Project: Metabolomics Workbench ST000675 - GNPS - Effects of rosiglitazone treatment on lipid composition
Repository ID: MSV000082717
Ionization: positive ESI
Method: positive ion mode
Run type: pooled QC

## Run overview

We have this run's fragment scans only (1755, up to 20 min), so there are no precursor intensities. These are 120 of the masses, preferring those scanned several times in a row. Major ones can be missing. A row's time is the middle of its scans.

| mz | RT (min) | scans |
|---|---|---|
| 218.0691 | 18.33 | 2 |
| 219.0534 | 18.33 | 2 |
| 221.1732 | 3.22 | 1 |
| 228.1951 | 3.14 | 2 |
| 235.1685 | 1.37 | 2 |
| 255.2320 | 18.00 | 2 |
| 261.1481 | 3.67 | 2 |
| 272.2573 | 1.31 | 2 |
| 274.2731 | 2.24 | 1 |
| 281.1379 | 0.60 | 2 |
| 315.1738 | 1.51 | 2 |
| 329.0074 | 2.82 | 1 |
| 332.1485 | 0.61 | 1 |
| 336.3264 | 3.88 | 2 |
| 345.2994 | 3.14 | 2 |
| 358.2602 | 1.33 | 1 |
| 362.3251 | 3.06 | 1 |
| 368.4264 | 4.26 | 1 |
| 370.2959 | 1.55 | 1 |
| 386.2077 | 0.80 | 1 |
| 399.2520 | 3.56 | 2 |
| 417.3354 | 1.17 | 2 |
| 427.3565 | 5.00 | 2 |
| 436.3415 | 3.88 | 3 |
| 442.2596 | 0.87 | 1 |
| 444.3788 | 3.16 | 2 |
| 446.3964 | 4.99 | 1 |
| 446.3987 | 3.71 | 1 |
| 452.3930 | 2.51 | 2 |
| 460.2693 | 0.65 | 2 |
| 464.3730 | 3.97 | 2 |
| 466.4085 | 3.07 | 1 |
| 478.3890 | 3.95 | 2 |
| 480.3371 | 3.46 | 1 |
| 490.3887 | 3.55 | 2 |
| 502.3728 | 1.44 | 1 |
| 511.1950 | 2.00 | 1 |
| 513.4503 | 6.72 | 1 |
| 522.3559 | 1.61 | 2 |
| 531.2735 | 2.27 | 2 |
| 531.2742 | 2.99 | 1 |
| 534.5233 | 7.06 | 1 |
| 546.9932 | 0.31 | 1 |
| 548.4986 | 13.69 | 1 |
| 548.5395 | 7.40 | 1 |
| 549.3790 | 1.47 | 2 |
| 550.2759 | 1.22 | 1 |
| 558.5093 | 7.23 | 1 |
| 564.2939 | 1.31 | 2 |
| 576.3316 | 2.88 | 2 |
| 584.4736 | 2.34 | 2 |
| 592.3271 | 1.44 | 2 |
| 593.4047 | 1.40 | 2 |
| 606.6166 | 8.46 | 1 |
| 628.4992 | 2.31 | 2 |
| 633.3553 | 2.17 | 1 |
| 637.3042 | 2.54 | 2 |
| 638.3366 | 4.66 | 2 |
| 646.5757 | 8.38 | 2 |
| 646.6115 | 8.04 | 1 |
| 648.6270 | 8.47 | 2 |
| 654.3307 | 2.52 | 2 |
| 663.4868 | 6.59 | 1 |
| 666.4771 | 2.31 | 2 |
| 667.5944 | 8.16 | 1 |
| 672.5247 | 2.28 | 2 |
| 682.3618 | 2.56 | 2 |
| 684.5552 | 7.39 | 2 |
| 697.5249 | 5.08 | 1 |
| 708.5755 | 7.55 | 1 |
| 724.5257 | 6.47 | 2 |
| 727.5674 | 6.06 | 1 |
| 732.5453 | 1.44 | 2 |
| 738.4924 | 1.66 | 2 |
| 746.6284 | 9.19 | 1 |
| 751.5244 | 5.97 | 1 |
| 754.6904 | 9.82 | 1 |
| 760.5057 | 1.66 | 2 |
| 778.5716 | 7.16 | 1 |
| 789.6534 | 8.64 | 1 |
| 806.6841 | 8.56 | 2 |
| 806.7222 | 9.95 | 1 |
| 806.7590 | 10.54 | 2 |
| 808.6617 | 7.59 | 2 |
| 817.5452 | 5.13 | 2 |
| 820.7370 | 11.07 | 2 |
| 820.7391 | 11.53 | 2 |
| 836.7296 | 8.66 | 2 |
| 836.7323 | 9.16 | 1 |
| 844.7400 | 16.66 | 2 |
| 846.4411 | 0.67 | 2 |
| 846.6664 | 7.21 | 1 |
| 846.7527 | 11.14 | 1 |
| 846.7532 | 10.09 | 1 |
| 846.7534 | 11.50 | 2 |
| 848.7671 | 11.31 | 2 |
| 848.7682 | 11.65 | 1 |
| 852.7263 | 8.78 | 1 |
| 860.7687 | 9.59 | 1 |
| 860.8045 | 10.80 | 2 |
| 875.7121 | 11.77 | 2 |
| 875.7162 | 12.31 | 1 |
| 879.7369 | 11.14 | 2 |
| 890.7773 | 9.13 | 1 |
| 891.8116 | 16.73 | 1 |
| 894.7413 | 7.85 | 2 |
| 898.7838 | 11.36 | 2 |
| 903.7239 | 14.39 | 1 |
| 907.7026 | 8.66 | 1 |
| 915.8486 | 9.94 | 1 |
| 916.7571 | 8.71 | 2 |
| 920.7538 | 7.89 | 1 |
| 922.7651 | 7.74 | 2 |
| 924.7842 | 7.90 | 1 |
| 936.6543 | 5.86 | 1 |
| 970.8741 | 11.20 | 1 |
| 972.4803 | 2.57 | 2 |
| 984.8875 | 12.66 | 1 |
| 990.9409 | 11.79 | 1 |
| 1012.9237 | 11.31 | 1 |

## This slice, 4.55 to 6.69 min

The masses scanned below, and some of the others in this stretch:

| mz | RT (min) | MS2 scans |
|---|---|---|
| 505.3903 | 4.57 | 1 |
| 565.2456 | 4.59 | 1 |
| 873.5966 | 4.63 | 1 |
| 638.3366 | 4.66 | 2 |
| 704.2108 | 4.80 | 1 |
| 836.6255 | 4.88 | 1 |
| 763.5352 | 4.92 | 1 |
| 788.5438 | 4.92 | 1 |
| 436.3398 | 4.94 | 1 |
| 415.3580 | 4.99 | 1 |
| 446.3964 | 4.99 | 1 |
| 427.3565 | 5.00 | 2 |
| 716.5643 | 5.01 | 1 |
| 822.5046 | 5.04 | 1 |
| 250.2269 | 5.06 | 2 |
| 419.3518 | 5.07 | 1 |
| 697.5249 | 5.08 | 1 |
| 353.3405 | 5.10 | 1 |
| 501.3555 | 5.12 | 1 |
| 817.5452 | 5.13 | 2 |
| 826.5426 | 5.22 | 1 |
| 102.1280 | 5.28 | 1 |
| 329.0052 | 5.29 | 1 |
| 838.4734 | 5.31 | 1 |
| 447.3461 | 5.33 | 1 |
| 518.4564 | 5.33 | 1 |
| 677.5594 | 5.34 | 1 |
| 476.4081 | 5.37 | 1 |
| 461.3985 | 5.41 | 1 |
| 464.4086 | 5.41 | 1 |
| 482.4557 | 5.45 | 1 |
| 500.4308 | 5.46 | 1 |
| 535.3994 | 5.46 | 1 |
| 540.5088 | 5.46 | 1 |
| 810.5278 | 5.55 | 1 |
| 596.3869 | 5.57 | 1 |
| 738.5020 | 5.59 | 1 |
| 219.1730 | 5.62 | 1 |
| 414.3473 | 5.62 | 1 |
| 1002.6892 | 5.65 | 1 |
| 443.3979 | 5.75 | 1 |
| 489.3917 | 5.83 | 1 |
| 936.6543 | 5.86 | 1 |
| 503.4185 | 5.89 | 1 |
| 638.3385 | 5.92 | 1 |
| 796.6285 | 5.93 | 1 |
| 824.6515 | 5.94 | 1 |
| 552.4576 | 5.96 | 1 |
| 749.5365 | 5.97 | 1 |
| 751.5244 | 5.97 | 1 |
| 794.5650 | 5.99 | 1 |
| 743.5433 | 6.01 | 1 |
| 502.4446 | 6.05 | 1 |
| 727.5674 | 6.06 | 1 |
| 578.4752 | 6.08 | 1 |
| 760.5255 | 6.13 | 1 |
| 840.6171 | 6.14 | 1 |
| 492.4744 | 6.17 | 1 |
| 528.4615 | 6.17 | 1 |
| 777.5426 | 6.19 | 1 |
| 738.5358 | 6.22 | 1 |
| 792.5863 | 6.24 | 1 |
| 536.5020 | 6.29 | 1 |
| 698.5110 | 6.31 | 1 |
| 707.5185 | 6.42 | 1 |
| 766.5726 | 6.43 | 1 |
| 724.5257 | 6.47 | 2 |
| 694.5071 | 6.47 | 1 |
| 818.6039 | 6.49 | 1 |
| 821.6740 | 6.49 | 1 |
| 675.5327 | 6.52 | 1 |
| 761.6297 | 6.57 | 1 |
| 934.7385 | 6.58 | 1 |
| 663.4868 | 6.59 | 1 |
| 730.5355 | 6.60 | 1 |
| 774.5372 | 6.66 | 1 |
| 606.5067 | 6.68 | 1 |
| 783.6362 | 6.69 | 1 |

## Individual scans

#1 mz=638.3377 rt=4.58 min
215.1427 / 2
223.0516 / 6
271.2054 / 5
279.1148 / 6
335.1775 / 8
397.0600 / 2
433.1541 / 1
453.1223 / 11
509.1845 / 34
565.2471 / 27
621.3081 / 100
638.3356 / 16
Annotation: Best ion formula, uncertain: C33H54NO7P2+. Estimated probability 0.59.
Peaks: 223.0516 = C11H12O3P+; 271.2054 = C19H27O+; 279.1148 = C15H20O3P+; 453.1223 = C21H27O7P2+; 509.1845 = C25H35O7P2+; 565.2471 = C29H43O7P2+; 621.3081 = C33H51O7P2+; 638.3356 = C33H54NO7P2+ (precursor)
Candidates for C33H50O7P2 [M+NH4]+, with the chance of each: CC(C)(C)c1ccc(OP2OCC3(CO2)COP(=O)(Oc2ccc(C(C)(C)C)cc2C(C)(C)C)OC3)c(C(C)(C)C)c1, p=38%; none of these, p=62%

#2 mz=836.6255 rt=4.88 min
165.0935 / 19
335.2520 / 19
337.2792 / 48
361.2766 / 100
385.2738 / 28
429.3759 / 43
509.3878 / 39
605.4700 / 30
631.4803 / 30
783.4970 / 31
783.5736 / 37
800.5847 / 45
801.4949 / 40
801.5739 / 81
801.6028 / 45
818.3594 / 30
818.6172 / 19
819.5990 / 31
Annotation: Losses from the precursor: NH3 to 819.5990, H2O to 818.6172. No confident formula. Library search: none.

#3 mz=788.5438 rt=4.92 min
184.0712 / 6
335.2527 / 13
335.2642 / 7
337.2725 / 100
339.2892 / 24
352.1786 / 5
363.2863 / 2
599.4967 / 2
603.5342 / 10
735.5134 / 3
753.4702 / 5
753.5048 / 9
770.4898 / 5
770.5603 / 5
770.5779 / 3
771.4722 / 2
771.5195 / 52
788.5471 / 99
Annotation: Likely formula C42H75O10P ([M+NH4]+, ion C42H79NO10P+). Estimated probability 0.96.
Peaks: 337.2725 = C21H37O3+; 339.2892 = C21H39O3+; 352.1786 = C18H26NO6+; 603.5342 = C39H71O4+; 753.5048 = C42H74O9P+; 771.5195 = C42H76O10P+; 788.5471 = C42H79NO10P+ (precursor)

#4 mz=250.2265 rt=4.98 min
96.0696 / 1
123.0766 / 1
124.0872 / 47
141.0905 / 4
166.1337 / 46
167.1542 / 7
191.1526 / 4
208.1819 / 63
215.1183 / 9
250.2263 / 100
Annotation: Ranked ion formulas (unconfirmed): C15H28N3+ 0.68. Top candidate: [M+H]+ of C15H27N3. If C15H28N3+: fragment formulas: 208.1819 C12H22N3+, 167.1542 C10H19N2+, 166.1337 C9H16N3+, 124.0872 C6H10N3+. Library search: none.

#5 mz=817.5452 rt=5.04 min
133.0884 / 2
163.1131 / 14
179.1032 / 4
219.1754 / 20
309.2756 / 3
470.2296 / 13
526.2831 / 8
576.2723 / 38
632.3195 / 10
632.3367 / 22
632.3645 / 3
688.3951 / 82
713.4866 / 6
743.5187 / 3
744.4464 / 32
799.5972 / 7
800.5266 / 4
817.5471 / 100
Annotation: Best ion formula, uncertain: C48H73N4O7+. A better scan would help confirm this. Estimated probability 0.70.
Peaks: 163.1131 = C11H15O+; 179.1032 = C6H15N2O4+; 219.1754 = C15H23O+; 470.2296 = C25H32N3O6+; 526.2831 = C30H40NO7+; 576.2723 = C32H38N3O7+; 632.3367 = C36H46N3O7+; 688.3951 = C40H54N3O7+; 800.5266 = C48H70N3O7+; 817.5471 = C48H73N4O7+ (precursor)

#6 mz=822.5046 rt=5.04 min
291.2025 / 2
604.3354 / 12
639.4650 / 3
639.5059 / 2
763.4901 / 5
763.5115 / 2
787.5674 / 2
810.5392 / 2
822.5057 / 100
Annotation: Best ion formula, uncertain: C48H69N3NaO7+. This ion alone may not settle the call. Estimated probability 0.55.
Peaks: 604.3354 = C33H47N3NaO6+; 639.5059 = C44H65NO2+•; 822.5057 = C48H69N3NaO7+ (precursor)

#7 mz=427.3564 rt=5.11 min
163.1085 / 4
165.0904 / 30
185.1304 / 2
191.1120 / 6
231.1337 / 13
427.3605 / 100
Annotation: Ion formula C29H47O2+; adduct and structure open. A better scan would help confirm this. Estimated probability 0.91.
Peaks: 165.0904 = C10H13O2+; 427.3605 = C29H47O2+ (precursor)
Candidates, with the chance of each: CC(C)=CCCC(C)=CCCC(C)CCCC1(C)CCc2c(C)c(O)c(C)c(C)c2O1 as [M+H]+, p=23%; Cc1c(C)c2c(c(C)c1O)CC(=O)C(C)(CCCC(C)CCCC(C)CCCC(C)C)O2 as [M+H-H2O]+, p=6%; none of these, p=71%

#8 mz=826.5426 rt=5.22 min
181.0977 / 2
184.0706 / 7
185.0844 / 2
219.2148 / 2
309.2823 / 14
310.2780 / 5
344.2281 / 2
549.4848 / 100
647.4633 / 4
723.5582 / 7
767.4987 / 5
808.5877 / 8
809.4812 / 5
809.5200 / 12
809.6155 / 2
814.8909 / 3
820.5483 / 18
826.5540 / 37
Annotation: PI 32:1, C41H77O13P, [M+NH4]+; phosphatidylinositol by its class-specific fragments.
Peaks: 723.5582 = C39H80O9P+; 809.5200 = C41H78O13P+; 826.5540 = C41H81NO13P+ (precursor)

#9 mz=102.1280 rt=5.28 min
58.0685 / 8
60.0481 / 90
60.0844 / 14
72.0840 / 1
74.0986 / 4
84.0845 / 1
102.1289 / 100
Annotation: Best ion formula, uncertain: C6H16N+.

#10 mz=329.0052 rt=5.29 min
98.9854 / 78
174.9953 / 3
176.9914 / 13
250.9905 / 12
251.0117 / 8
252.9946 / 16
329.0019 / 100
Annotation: Best ion formula, uncertain: C9H19Cl3O4P+. The selected precursor is its M+2 isotope peak.

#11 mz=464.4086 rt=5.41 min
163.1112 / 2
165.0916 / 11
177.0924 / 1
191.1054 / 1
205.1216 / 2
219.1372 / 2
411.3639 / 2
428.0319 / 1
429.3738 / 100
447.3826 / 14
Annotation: Ion formula C29H54NO3+; adduct and structure open. Estimated probability 0.99.
Peaks: 165.0916 = C10H13O2+; 429.3738 = C29H49O2+; 447.3826 = C29H51O3+

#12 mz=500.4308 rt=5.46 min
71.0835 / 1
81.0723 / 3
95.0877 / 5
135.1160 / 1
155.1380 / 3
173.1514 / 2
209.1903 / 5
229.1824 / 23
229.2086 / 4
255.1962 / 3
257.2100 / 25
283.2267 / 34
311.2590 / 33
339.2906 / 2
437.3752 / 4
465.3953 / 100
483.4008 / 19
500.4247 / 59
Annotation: Precursor ion composition C29H58NO5+; no structure assigned.
Peaks: 209.1903 = C14H25O+; 229.1824 = C16H23N+•; 283.2267 = C17H31O3+; 311.2590 = C19H35O3+; 465.3953 = C29H53O4+

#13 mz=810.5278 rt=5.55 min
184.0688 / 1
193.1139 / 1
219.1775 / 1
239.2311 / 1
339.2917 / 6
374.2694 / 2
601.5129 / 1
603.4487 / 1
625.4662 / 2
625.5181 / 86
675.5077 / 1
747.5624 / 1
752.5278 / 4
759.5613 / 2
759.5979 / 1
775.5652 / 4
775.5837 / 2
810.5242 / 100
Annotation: phosphatidylserine; PS 38:5; C44H76NO10P; [M+H]+. Only the total of carbons and double bonds is known.
Peaks: 339.2917 = C21H39O3+; 810.5242 = C44H77NO10P+ (precursor)

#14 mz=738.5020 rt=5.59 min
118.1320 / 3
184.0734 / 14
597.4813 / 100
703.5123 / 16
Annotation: Best ion formula, uncertain: C41H73NO8P+. Estimated probability 0.82.
Peaks: 184.0734 = C5H15NO4P+

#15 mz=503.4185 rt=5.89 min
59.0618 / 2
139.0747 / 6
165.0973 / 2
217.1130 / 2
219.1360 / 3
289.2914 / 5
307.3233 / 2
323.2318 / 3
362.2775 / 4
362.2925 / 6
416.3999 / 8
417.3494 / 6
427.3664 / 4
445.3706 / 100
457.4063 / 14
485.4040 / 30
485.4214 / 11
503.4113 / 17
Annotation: Ranked ion formulas (unconfirmed): C31H55N2O3+ 0.91. Top candidate: [M+H]+ of C31H54N2O3. If C31H55N2O3+: assigned product ions: 445.3706 C29H49O3+, 417.3494 C26H45N2O2+, 289.2914 C21H37+, 139.0747 C8H11O2+. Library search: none.

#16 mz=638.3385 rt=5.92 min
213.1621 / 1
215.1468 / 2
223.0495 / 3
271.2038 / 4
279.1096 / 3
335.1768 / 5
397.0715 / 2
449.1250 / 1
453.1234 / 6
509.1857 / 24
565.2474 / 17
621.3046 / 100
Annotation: Best ion formula, uncertain: C33H54NO7P2+.

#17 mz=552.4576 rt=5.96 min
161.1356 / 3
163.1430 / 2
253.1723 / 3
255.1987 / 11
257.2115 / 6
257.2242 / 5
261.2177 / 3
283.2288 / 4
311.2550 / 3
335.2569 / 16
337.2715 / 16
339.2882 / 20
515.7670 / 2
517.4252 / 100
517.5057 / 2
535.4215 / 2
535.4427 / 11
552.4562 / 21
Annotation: Likely formula C33H58O5 ([M+NH4]+, ion C33H62NO5+). Estimated probability 0.98.
Peaks: 255.1987 = C18H25N+•; 257.2115 = C15H29O3+; 283.2288 = C17H31O3+; 335.2569 = C21H35O3+; 339.2882 = C21H39O3+; 517.4252 = C33H57O4+

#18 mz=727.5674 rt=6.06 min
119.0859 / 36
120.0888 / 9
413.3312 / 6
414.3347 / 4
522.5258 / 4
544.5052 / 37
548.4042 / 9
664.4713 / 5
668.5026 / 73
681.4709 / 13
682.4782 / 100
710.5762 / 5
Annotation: Ion formula C39H81N2NaO6P+; adduct and structure open. Estimated probability 0.91.
Peaks: 119.0859 = C9H11+; 522.5258 = C34H68NO2+; 548.4042 = C27H60NNaO6P+; 668.5026 = C36H72NNaO6P+

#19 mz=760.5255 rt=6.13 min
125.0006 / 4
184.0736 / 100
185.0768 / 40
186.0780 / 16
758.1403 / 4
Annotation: ether phosphatidylcholine; PC O-36:8; C44H74NO7P; [M+H]+.
Peaks: 184.0736 = C5H15NO4P+

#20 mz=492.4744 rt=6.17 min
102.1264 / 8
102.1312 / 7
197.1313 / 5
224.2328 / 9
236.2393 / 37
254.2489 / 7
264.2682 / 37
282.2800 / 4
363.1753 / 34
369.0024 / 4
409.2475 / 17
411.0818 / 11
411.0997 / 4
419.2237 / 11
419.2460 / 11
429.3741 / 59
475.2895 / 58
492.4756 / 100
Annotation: The ion is best explained as C32H62NO2+.
Peaks: 236.2393 = C16H30N+; 254.2489 = C16H32NO+; 264.2682 = C18H34N+; 282.2800 = C18H36NO+; 492.4756 = C32H62NO2+ (precursor)

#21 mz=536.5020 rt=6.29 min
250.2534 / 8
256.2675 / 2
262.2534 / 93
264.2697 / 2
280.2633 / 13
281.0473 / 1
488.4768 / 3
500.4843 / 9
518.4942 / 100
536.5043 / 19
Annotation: Ion formula C34H66NO3+; adduct and structure open. Estimated probability 1.00.
Peaks: 250.2534 = C17H32N+; 262.2534 = C18H32N+; 280.2633 = C18H34NO+; 500.4843 = C34H62NO+; 518.4942 = C34H64NO2+; 536.5043 = C34H66NO3+ (precursor)

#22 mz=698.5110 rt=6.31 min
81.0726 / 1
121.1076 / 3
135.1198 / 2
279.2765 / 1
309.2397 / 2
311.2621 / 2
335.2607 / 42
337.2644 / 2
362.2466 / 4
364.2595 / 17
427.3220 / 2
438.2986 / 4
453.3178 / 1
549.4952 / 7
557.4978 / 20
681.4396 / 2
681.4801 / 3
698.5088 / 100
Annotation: Likely formula C39H72NO7P ([M+H]+, ion C39H73NO7P+). Estimated probability 0.89. Class: Glycerophospholipids.
Peaks: 335.2607 = C21H35O3+; 364.2595 = C22H36O4+•; 438.2986 = C21H45NO6P+; 549.4952 = C38H63NO+•; 557.4978 = C37H65O3+; 698.5088 = C39H73NO7P+ (precursor)

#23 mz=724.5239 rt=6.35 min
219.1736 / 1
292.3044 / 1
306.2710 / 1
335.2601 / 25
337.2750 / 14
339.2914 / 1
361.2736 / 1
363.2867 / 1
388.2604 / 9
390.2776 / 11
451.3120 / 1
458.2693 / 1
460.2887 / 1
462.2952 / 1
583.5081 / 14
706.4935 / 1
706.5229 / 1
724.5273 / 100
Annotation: Likely formula C41H74NO7P ([M+H]+, ion C41H75NO7P+). Estimated probability 0.99.
Peaks: 335.2601 = C21H35O3+; 337.2750 = C21H37O3+; 388.2604 = C20H39NO4P+; 458.2693 = C23H41NO6P+; 583.5081 = C39H67O3+; 706.5229 = C41H73NO6P+; 724.5273 = C41H75NO7P+ (precursor)

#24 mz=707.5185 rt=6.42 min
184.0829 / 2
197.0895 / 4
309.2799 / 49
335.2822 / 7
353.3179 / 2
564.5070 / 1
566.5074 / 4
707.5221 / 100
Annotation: Ranked ion formulas (unconfirmed): C40H71N2O8+ 0.14. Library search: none.

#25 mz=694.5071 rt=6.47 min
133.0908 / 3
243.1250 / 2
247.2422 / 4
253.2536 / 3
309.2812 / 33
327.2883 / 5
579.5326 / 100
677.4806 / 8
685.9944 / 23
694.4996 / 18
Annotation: Ranked ion formulas (unconfirmed): C40H72NO6S+ 0.09. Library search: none.

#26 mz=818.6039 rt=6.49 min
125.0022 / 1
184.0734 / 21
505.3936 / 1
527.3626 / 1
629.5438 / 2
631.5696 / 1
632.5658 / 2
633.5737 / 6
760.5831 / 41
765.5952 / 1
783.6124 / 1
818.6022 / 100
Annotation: [M+H]+ of PC O-40:7, C48H84NO7P (rule-based lipid annotation).
Peaks: 184.0734 = C5H15NO4P+; 632.5658 = C40H74NO4+; 760.5831 = C46H81O6P+•; 818.6022 = C48H85NO7P+ (precursor)

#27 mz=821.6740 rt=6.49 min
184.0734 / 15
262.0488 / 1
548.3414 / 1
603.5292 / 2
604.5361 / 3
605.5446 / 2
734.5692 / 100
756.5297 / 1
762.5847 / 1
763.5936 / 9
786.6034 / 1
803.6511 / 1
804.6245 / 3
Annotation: Ion formula C45H94N2O8P+; adduct and structure open. Estimated probability 0.97.
Peaks: 184.0734 = C5H15NO4P+; 734.5692 = C40H81NO8P+; 763.5936 = C41H84N2O8P+

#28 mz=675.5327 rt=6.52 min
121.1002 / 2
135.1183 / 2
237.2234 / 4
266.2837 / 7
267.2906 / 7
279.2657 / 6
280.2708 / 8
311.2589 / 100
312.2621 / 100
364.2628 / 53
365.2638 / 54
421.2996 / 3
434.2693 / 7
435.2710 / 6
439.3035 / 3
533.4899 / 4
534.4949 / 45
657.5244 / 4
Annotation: Ranked ion formulas (unconfirmed): C37H75N2O6S+ 0.64. Top candidate: [M+H]+ of C37H74N2O6S. If C37H75N2O6S+: fragment formulas: 364.2628 C25H34NO+, 311.2589 C19H35O3+, 266.2837 C18H36N+. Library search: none.

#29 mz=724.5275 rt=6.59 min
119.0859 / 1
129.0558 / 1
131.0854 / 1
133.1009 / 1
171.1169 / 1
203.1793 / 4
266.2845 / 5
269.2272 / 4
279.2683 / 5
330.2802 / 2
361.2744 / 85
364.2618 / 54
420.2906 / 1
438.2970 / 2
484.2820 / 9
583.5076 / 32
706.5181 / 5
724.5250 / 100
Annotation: A weak lead: PE O-36:5, C41H74NO7P, [M+H]+. Estimated probability 0.59.
Peaks: 203.1793 = C15H23+; 266.2845 = C18H36N+; 269.2272 = C20H29+; 279.2683 = C19H35O+; 361.2744 = C23H37O3+; 364.2618 = C18H39NO4P+; 484.2820 = C25H43NO6P+; 583.5076 = C39H67O3+; 706.5181 = C41H73NO6P+; 724.5250 = C41H75NO7P+ (precursor)

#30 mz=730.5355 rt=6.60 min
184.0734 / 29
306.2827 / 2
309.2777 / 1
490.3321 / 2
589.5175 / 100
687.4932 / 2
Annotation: Ion formula C40H77NO8P+; adduct and structure open. Estimated probability 0.99.
Peaks: 184.0734 = C5H15NO4P+; 589.5175 = C38H69O4+

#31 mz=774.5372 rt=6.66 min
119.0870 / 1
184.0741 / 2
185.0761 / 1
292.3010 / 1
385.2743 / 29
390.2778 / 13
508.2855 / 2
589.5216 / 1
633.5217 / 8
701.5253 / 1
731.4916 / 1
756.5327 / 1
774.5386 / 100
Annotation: Formula only (level 4): ion C45H77NO7P+; adduct uncertain.
Peaks: 184.0741 = C5H15NO4P+; 508.2855 = C27H43NO6P+; 756.5327 = C45H75NO6P+; 774.5386 = C45H77NO7P+ (precursor)

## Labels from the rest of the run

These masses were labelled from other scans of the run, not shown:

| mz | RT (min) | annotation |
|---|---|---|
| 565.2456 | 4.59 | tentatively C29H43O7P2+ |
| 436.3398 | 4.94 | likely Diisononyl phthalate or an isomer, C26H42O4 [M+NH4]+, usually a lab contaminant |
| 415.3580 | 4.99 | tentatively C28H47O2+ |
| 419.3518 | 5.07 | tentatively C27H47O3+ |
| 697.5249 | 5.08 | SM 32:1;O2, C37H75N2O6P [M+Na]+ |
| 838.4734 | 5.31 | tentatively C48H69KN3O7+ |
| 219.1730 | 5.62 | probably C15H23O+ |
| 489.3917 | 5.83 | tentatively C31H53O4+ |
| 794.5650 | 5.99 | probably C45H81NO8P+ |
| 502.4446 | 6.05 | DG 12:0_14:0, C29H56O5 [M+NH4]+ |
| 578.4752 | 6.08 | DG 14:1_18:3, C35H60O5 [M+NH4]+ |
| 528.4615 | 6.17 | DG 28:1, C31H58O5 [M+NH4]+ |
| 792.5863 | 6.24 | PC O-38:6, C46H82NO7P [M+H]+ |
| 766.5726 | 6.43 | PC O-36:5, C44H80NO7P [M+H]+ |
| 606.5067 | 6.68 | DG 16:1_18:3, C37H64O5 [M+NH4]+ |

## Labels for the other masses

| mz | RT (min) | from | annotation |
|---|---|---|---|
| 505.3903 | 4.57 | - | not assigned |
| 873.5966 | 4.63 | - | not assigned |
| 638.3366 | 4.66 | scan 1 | tentatively C33H54NO7P2+ |
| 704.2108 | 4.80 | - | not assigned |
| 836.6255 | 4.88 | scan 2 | not assigned |
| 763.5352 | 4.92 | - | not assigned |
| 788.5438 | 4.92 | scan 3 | probably C42H75O10P [M+NH4]+ |
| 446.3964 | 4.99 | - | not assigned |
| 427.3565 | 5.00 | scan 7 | probably C29H47O2+ |
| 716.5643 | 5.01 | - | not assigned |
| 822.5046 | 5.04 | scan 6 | tentatively C48H69N3NaO7+ |
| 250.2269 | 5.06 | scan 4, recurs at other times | not assigned (perhaps background, or a peak's tail) |
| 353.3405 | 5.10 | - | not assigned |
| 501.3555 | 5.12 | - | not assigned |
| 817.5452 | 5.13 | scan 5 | tentatively C48H73N4O7+ |
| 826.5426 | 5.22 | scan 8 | PI 32:1, C41H77O13P [M+NH4]+ |
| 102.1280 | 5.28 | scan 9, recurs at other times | tentatively C6H16N+ (perhaps background, or a peak's tail) |
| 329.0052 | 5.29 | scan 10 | perhaps an isotope peak of C9H19Cl3O4P+ |
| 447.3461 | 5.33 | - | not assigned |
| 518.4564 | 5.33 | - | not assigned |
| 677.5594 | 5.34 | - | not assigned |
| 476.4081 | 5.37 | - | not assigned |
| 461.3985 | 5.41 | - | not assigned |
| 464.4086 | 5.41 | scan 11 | C29H54NO3+ |
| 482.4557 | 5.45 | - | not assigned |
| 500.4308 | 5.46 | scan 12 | C29H58NO5+ |
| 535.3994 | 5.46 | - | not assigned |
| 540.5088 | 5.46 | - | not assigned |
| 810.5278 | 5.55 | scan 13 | PS 38:5, C44H76NO10P [M+H]+ |
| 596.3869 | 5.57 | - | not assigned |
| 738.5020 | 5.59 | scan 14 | tentatively C41H73NO8P+ |
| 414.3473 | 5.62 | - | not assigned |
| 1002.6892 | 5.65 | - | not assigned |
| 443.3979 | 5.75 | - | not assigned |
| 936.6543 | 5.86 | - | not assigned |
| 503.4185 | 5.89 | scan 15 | not assigned |
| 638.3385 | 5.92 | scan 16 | tentatively C33H54NO7P2+ |
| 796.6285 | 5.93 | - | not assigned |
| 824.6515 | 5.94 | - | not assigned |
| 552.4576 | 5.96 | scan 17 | probably C33H58O5 [M+NH4]+ |
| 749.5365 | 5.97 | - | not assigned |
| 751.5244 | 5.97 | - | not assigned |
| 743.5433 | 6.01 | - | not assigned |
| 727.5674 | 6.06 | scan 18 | C39H81N2NaO6P+ |
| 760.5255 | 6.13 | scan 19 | PC O-36:8, C44H74NO7P [M+H]+ |
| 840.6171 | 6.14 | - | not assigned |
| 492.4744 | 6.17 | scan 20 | C32H62NO2+ |
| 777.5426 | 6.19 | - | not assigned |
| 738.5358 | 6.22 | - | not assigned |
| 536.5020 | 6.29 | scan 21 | C34H66NO3+ |
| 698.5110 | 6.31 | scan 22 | probably C39H72NO7P [M+H]+ |
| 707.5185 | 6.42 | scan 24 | not assigned |
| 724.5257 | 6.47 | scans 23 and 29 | tentatively PE O-36:5, C41H74NO7P [M+H]+ |
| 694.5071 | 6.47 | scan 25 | not assigned |
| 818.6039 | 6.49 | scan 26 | PC O-40:7, C48H84NO7P [M+H]+ |
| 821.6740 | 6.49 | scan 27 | C45H94N2O8P+ |
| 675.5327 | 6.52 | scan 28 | not assigned |
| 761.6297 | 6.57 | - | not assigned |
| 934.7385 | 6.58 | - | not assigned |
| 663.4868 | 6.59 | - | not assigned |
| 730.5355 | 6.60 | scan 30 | C40H77NO8P+ |
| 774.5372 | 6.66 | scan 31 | C45H77NO7P+ |
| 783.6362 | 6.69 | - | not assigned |